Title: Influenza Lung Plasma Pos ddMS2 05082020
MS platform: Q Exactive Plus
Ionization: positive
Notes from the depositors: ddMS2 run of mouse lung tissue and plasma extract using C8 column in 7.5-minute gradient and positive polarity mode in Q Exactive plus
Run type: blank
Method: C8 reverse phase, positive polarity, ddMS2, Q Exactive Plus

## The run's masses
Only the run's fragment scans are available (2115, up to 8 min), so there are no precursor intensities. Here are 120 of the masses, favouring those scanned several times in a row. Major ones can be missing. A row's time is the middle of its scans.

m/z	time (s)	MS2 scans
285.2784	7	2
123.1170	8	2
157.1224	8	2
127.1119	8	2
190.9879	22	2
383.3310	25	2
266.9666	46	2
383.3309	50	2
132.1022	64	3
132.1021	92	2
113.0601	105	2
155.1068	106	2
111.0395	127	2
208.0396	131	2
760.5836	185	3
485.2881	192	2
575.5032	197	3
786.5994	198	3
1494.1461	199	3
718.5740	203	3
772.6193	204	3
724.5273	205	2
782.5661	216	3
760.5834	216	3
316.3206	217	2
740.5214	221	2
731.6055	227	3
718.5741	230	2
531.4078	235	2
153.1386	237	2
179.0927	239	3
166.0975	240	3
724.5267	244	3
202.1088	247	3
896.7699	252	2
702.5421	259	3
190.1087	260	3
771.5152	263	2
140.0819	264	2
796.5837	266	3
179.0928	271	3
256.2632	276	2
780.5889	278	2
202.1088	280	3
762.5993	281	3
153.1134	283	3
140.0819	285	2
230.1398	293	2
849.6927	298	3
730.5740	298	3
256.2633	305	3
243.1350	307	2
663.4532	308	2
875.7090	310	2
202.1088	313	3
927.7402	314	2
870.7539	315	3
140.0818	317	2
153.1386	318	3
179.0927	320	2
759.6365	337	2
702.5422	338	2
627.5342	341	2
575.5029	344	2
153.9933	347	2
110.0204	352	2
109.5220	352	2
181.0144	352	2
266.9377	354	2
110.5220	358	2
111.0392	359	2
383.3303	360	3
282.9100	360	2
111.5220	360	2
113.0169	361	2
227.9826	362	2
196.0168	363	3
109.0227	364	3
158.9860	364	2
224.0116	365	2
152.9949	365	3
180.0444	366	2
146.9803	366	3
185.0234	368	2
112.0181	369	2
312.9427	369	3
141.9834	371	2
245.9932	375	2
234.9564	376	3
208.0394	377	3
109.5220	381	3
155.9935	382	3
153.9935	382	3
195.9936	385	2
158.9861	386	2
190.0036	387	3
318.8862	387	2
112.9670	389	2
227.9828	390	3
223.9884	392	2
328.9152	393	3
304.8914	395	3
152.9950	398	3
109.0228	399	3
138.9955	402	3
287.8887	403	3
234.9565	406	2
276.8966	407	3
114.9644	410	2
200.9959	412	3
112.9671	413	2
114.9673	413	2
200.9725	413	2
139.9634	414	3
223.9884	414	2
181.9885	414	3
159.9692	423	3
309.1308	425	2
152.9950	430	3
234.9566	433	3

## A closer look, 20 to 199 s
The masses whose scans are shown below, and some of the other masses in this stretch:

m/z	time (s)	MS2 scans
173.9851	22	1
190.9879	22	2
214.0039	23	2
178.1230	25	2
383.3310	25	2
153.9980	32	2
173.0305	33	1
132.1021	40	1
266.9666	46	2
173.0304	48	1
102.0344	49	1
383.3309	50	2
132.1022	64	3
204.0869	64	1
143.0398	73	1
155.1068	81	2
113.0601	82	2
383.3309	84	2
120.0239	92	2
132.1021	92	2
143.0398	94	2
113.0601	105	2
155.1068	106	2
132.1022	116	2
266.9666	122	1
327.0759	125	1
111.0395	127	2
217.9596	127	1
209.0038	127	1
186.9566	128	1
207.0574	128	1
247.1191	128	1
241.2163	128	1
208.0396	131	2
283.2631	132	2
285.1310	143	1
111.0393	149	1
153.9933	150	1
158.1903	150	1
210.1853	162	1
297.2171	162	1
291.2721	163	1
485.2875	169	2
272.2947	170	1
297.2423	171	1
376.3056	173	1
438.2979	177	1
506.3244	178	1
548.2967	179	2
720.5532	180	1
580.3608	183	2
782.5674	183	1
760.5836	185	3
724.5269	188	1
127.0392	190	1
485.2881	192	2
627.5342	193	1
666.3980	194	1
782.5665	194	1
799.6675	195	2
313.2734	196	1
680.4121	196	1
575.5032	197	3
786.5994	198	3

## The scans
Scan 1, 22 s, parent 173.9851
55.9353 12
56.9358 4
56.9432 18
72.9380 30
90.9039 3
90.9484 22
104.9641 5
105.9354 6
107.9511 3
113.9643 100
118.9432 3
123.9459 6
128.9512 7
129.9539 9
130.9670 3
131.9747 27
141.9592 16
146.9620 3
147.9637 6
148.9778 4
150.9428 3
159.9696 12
Likely inorganic or metal-containing ion. Confidence 0.80.

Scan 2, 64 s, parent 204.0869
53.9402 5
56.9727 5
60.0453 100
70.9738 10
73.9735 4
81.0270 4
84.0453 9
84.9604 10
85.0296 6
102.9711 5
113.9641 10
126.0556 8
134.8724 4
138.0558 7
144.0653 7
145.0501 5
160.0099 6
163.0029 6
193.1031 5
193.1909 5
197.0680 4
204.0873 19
Ion formula C8H14NO5+; adduct and structure open. A better scan would help confirm this. Confidence 0.96.
Fragment ions: 204.0873 C8H14NO5+ precursor; 145.0501 C6H9O4+ (loss of C2H5NO); 138.0558 C7H8NO2+; 126.0556 C6H8NO2+ (loss of C2H6O3); 85.0296 C4H5O2+; 84.0453 C4H6NO+; 60.0453 C2H6NO+

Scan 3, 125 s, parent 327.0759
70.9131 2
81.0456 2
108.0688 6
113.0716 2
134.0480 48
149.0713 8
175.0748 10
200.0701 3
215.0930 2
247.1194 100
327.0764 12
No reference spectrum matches. Formula candidates: C12H15N4O5S+, score 0.66. If right, neutral C12H14N4O5S, [M+H]+. Assuming C12H15N4O5S+: fragment formulas: 247.1194 C12H15N4O2+, 149.0713 C8H9N2O+. Precursor loses SO3 to 247.1194.

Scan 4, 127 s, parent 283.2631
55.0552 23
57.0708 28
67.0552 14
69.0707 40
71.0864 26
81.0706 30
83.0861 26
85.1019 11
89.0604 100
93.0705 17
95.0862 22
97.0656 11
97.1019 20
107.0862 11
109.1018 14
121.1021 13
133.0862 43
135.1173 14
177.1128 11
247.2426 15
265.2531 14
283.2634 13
Tentatively the lipid FA 18:1 (C18H34O2, [M+H]+). Confidence 0.51.
Fragment ions: 283.2634 C18H35O2+ precursor; 265.2531 C18H33O+ (loss of H2O); 247.2426 C18H31+ (loss of 2 H2O); 135.1173 C10H15+; 121.1021 C9H13+; 109.1018 C8H13+; 107.0862 C8H11+; 97.1019 C7H13+; 97.0656 C6H9O+; 95.0862 C7H11+; 93.0705 C7H9+; 85.1019 C6H13+; 83.0861 C6H11+; 81.0706 C6H9+; 71.0864 C5H11+; 69.0707 C5H9+; 67.0552 C5H7+; 57.0708 C4H9+; 55.0552 C4H7+

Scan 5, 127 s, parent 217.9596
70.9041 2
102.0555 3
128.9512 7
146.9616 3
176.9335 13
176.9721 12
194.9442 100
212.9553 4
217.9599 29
Likely inorganic or metal-containing ion. Confidence 0.80.

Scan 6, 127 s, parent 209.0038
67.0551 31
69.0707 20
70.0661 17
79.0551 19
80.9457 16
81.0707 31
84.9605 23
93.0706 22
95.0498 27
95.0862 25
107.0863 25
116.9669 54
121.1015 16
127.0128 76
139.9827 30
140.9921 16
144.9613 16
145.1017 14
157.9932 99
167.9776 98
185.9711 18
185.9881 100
Likely calcium adduct ion: CaC9H10OCl+. Confidence 0.58.

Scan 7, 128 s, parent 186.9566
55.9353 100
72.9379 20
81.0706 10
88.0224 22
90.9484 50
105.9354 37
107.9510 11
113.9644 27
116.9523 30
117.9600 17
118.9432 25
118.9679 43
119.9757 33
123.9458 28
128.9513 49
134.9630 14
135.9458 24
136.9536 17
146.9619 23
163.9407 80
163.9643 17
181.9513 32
Likely inorganic or metal-containing ion. Confidence 0.80.

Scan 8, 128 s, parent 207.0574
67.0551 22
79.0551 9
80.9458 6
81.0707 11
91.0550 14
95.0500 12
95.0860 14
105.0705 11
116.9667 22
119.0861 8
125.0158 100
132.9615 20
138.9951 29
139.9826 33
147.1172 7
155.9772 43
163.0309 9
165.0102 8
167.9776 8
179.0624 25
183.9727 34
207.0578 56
Ion formula C12H12ClO+; adduct and structure open. A better scan would help confirm this. Confidence 0.93.
Fragment ions: 207.0578 C12H12ClO+ precursor; 179.0624 C11H12Cl+ (loss of CO); 165.0102 C9H6ClO+ (loss of C3H6); 163.0309 C10H8Cl+ (loss of C2H4O); 138.9951 C7H4ClO+ (loss of C5H8); 125.0158 C7H6Cl+ (loss of C5H6O); 119.0861 C9H11+ (loss of C3HClO); 105.0705 C8H9+; 95.0500 C6H7O+; 91.0550 C7H7+; 81.0707 C6H9+; 79.0551 C6H7+; 67.0551 C5H7+
Structure candidates, most likely first: 2-(2-chlorophenyl)-2-hydroxycyclohexan-1-one, O=C1CCCCC1(O)c1ccccc1Cl as [M+H-H2O]+, p=0.18; 2-(4-chlorophenyl)cyclohex-2-en-1-one, O=C1CCCC=C1c1ccc(Cl)cc1 as [M+H]+, p=0.04; 2-[(2-chlorophenyl)methylidene]cyclopentan-1-one, O=C1CCCC1=Cc1ccccc1Cl as [M+H]+, p=0.03; something else, p=0.75

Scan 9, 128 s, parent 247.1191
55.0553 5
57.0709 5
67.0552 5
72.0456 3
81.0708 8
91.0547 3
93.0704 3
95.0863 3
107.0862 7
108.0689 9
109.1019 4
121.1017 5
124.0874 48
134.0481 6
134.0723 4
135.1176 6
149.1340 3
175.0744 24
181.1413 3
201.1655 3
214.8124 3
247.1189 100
[M+H]+ of C12H14N4O2; best candidate, uncertain: 4-N-(2,6-dimethoxypyrimidin-4-yl)benzene-1,4-diamine, COc1cc(Nc2ccc(N)cc2)nc(OC)n1. A better scan would help confirm this. Confidence 0.51.
Fragment ions: 247.1189 C12H15N4O2+ precursor; 175.0744 C9H9N3O+•; 135.1176 C10H15+; 134.0723 C7H8N3+; 134.0481 C7H6N2O+•; 124.0874 C6H10N3+; 121.1017 C9H13+; 109.1019 C8H13+; 108.0689 C6H8N2+•; 107.0862 C8H11+; 95.0863 C7H11+; 93.0704 C7H9+; 91.0547 C7H7+; 81.0708 C6H9+; 72.0456 C3H6NO+; 67.0552 C5H7+; 57.0709 C4H9+; 55.0553 C4H7+
Structure candidates for C12H14N4O2 [M+H]+, most likely first: 4-N-(2,6-dimethoxypyrimidin-4-yl)benzene-1,4-diamine, COc1cc(Nc2ccc(N)cc2)nc(OC)n1, p=0.51; something else, p=0.49

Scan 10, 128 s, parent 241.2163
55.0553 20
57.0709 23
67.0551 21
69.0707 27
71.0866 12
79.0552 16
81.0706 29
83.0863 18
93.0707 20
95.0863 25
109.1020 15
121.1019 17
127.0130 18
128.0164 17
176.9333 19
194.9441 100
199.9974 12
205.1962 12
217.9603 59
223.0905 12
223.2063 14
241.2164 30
Ion formula probably C15H29O2+. Confidence 0.89.
Fragment ions: 241.2164 C15H29O2+ precursor; 223.2063 C15H27O+ (loss of H2O); 205.1962 C15H25+ (loss of 2 H2O); 121.1019 C9H13+; 109.1020 C8H13+; 95.0863 C7H11+; 93.0707 C7H9+; 83.0863 C6H11+; 81.0706 C6H9+; 79.0552 C6H7+; 71.0866 C5H11+; 69.0707 C5H9+; 67.0551 C5H7+; 57.0709 C4H9+; 55.0553 C4H7+

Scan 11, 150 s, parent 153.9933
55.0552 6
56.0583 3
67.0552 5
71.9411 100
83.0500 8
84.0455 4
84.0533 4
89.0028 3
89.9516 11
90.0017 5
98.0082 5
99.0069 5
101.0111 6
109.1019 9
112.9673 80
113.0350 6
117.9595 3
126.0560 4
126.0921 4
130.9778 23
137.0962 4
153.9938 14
Likely inorganic or metal-containing ion. Confidence 0.80.

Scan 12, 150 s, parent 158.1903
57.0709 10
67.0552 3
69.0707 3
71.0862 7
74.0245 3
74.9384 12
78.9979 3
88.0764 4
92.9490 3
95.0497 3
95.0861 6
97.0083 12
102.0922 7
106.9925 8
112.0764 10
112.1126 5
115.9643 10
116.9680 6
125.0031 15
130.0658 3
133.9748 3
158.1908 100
Ion formula probably C10H24N+.

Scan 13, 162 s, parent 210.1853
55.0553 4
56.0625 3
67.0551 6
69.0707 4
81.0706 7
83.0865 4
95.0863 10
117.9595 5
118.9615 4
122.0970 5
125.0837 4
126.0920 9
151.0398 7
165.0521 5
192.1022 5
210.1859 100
Ion formula probably C13H24NO+. Confidence 0.76.
Fragment ions: 210.1859 C13H24NO+ precursor; 126.0920 C7H12NO+ (loss of C6H12); 122.0970 C8H12N+ (loss of C5H12O); 95.0863 C7H11+; 83.0865 C6H11+; 81.0706 C6H9+; 69.0707 C5H9+; 67.0551 C5H7+; 55.0553 C4H7+

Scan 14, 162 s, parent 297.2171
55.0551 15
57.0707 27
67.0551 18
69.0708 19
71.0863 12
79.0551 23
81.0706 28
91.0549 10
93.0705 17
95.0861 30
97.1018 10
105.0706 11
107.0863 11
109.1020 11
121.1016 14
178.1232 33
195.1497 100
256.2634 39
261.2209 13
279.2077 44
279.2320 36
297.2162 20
Ion formula probably C16H29N2O3+. A better scan would help confirm this. Confidence 0.72.
Fragment ions: 297.2162 C16H29N2O3+ precursor; 279.2077 C16H27N2O2+ (loss of H2O); 195.1497 C11H19N2O+; 178.1232 C11H16NO+; 121.1016 C9H13+; 109.1020 C8H13+; 107.0863 C8H11+; 105.0706 C8H9+; 97.1018 C7H13+; 95.0861 C7H11+; 93.0705 C7H9+; 91.0549 C7H7+; 81.0706 C6H9+; 79.0551 C6H7+; 71.0863 C5H11+; 69.0708 C5H9+; 67.0551 C5H7+; 57.0707 C4H9+; 55.0551 C4H7+

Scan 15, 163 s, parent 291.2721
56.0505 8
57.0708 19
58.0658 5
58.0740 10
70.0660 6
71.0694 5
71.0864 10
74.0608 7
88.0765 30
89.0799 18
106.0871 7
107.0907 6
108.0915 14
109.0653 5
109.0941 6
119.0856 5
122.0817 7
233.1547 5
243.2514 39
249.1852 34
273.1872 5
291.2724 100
Ion formula C16H36NO3+; adduct and structure open. What was isolated is the M+1 isotope of that ion.

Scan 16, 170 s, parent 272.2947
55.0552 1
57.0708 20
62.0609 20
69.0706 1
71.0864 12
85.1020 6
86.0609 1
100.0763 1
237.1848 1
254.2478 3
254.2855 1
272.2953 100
C17H38NO+; most likely C17H37NO as [M+H]+. No structure assigned. Confidence 0.99.
Fragment ions: 272.2953 C17H38NO+ precursor; 85.1020 C6H13+; 71.0864 C5H11+; 62.0609 C2H8NO+; 57.0708 C4H9+
Structure candidates for C17H37NO [M+H]+, most likely first: CCCCCCCCCCCCCC(C)NCCO (in silico), p=0.12; 2-pentadecoxyethanamine, CCCCCCCCCCCCCCCOCCN, p=0.10; something else, p=0.78

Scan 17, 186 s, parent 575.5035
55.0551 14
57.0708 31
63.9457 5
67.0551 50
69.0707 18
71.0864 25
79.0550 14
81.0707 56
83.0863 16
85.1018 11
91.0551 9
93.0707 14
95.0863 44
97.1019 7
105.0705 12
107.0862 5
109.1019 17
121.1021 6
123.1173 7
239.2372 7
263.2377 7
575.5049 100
C37H67O4+; most likely C37H68O5 as [M+H-H2O]+. No structure assigned. Confidence 0.94. Likely class: Glycerolipids.
Fragment ions: 575.5049 C37H67O4+ precursor; 263.2377 C18H31O+; 123.1173 C9H15+; 121.1021 C9H13+; 109.1019 C8H13+; 107.0862 C8H11+; 105.0705 C8H9+; 97.1019 C7H13+; 95.0863 C7H11+; 93.0707 C7H9+; 91.0551 C7H7+; 85.1018 C6H13+; 83.0863 C6H11+; 81.0707 C6H9+; 79.0550 C6H7+; 71.0864 C5H11+; 69.0707 C5H9+; 67.0551 C5H7+; 57.0708 C4H9+; 55.0551 C4H7+

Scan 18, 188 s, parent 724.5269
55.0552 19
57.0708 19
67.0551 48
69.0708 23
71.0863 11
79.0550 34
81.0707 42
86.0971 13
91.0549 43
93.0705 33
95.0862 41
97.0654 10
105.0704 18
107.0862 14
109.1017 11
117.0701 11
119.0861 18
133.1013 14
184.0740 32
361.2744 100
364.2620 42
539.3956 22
Ion formula C41H75NO7P+; adduct and structure open. Confidence 1.00.
Fragment ions: 364.2620 C18H39NO4P+; 361.2744 C23H37O3+; 184.0740 C5H15NO4P+; 133.1013 C10H13+; 119.0861 C9H11+; 117.0701 C9H9+; 109.1017 C8H13+; 107.0862 C8H11+; 105.0704 C8H9+; 97.0654 C6H9O+; 95.0862 C7H11+; 93.0705 C7H9+; 91.0549 C7H7+; 86.0971 C5H12N+; 81.0707 C6H9+; 79.0550 C6H7+; 71.0863 C5H11+; 69.0708 C5H9+; 67.0551 C5H7+; 57.0708 C4H9+; 55.0552 C4H7+

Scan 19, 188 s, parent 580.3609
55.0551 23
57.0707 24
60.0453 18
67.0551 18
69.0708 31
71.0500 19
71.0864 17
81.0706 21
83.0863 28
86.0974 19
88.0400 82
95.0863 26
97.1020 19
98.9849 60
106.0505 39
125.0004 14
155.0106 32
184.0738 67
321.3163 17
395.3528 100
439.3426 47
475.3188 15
Ion formula C28H55NO9P+; adduct and structure open. Confidence 1.00.
Fragment ions: 439.3426 C26H47O5+; 395.3528 C25H47O3+; 321.3163 C22H41O+; 184.0738 C5H15NO4P+; 155.0106 C3H8O5P+; 125.0004 C2H6O4P+; 106.0505 C3H8NO3+; 98.9849 H4O4P+; 97.1020 C7H13+; 95.0863 C7H11+; 88.0400 C3H6NO2+; 86.0974 C5H12N+; 83.0863 C6H11+; 81.0706 C6H9+; 71.0864 C5H11+; 71.0500 C4H7O+; 69.0708 C5H9+; 67.0551 C5H7+; 60.0453 C2H6NO+; 57.0707 C4H9+; 55.0551 C4H7+

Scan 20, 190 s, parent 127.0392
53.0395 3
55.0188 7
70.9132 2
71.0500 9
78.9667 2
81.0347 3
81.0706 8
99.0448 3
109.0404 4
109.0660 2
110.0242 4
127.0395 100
Ion formula C6H7O3+; adduct and structure open. Confidence 0.96.
Fragment ions: 127.0395 C6H7O3+ precursor; 99.0448 C5H7O2+ (loss of CO); 81.0347 C5H5O+ (loss of CH2O2); 71.0500 C4H7O+ (loss of C2O2); 55.0188 C3H3O+ (loss of C3H4O2); 53.0395 C4H5+ (loss of C2H2O3)

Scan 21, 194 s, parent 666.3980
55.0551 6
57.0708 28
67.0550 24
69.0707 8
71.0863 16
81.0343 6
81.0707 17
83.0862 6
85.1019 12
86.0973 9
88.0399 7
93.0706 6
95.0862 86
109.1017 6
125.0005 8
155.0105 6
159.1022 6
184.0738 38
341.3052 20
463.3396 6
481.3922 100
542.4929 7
Tentatively the lipid PS 26:1;O (C32H60NO11P, [M+H]+). Confidence 0.71.
Fragment ions: 481.3922 C29H53O5+; 184.0738 C5H15NO4P+; 159.1022 C8H15O3+; 155.0105 C3H8O5P+; 125.0005 C2H6O4P+; 109.1017 C8H13+; 95.0862 C7H11+; 93.0706 C7H9+; 88.0399 C3H6NO2+; 86.0973 C5H12N+; 85.1019 C6H13+; 83.0862 C6H11+; 81.0707 C6H9+; 81.0343 C5H5O+; 71.0863 C5H11+; 69.0707 C5H9+; 67.0550 C5H7+; 57.0708 C4H9+; 55.0551 C4H7+

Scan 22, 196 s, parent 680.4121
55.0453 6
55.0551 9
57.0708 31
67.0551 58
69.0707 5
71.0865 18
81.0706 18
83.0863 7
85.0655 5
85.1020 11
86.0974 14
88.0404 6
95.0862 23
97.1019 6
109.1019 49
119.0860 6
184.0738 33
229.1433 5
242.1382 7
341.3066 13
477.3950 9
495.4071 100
Tentatively the lipid PS 27:1;O (C33H62NO11P, [M+H]+). Confidence 0.68.
Fragment ions: 495.4071 C30H55O5+; 477.3950 C30H53O4+; 341.3066 C21H41O3+; 184.0738 C5H15NO4P+; 119.0860 C9H11+; 109.1019 C8H13+; 97.1019 C7H13+; 95.0862 C7H11+; 88.0404 C3H6NO2+; 86.0974 C5H12N+; 85.1020 C6H13+; 85.0655 C5H9O+; 83.0863 C6H11+; 81.0706 C6H9+; 71.0865 C5H11+; 69.0707 C5H9+; 67.0551 C5H7+; 57.0708 C4H9+; 55.0551 C4H7+

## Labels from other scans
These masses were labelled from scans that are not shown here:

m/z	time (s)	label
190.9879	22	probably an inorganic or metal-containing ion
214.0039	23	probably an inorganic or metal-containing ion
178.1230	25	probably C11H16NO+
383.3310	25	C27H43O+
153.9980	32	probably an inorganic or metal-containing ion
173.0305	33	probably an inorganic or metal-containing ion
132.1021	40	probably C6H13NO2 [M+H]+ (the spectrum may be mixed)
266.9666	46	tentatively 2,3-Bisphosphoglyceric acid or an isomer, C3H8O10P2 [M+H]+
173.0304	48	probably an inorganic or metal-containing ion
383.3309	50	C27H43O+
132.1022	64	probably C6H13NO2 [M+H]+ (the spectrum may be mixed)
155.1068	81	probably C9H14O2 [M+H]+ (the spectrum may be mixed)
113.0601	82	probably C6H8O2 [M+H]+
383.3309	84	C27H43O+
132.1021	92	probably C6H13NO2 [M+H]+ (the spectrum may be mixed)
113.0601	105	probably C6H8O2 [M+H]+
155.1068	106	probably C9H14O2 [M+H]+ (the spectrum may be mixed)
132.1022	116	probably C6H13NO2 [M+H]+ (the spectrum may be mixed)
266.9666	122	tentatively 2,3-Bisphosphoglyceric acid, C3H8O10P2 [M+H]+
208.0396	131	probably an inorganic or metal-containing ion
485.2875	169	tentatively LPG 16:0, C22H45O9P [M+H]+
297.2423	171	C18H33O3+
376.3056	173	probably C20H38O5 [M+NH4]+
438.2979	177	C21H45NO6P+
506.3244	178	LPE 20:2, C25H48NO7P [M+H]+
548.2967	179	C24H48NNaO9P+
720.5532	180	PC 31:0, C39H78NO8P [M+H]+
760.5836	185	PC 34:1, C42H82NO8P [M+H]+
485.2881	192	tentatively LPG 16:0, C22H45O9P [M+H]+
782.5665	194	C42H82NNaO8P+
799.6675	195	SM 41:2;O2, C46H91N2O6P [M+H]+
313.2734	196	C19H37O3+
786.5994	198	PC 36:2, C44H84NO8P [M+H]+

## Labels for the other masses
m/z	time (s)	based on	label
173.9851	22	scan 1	probably an inorganic or metal-containing ion
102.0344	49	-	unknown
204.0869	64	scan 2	probably C8H14NO5+
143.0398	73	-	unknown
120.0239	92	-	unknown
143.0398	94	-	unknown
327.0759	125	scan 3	unknown
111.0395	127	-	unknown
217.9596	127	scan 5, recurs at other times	probably an inorganic or metal-containing ion (perhaps background, or a peak's tail)
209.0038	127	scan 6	probably a calcium adduct ion
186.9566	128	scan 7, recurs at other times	probably an inorganic or metal-containing ion (perhaps background, or a peak's tail)
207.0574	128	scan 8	probably C12H12ClO+
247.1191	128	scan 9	tentatively 4-N-(2,6-dimethoxypyrimidin-4-yl)benzene-1,4-diamine, C12H14N4O2 [M+H]+
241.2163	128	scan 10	tentatively C15H29O2+
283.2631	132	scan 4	tentatively FA 18:1, C18H34O2 [M+H]+
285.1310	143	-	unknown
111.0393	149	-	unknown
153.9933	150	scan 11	probably an inorganic or metal-containing ion
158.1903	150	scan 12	tentatively C10H24N+
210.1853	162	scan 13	tentatively C13H24NO+
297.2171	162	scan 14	tentatively C16H29N2O3+
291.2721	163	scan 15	perhaps an isotope peak of C16H36NO3+
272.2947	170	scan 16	probably C17H37NO [M+H]+
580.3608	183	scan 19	C28H55NO9P+
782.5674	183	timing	probably [M+Na]+ of the molecule that gives 760.5836 (PC 34:1)
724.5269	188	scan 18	C41H75NO7P+
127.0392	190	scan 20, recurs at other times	C6H7O3+ (perhaps background, or a peak's tail)
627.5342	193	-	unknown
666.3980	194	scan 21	tentatively PS 26:1;O, C32H60NO11P [M+H]+
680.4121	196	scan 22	tentatively PS 27:1;O, C33H62NO11P [M+H]+
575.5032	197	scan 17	probably C37H68O5 [M+H-H2O]+

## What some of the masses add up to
- At 185 s, 2 masses probably come from one molecule, PC 34:1 (C42H82NO8P): 760.5836 [M+H]+ and 782.5674 [M+Na]+.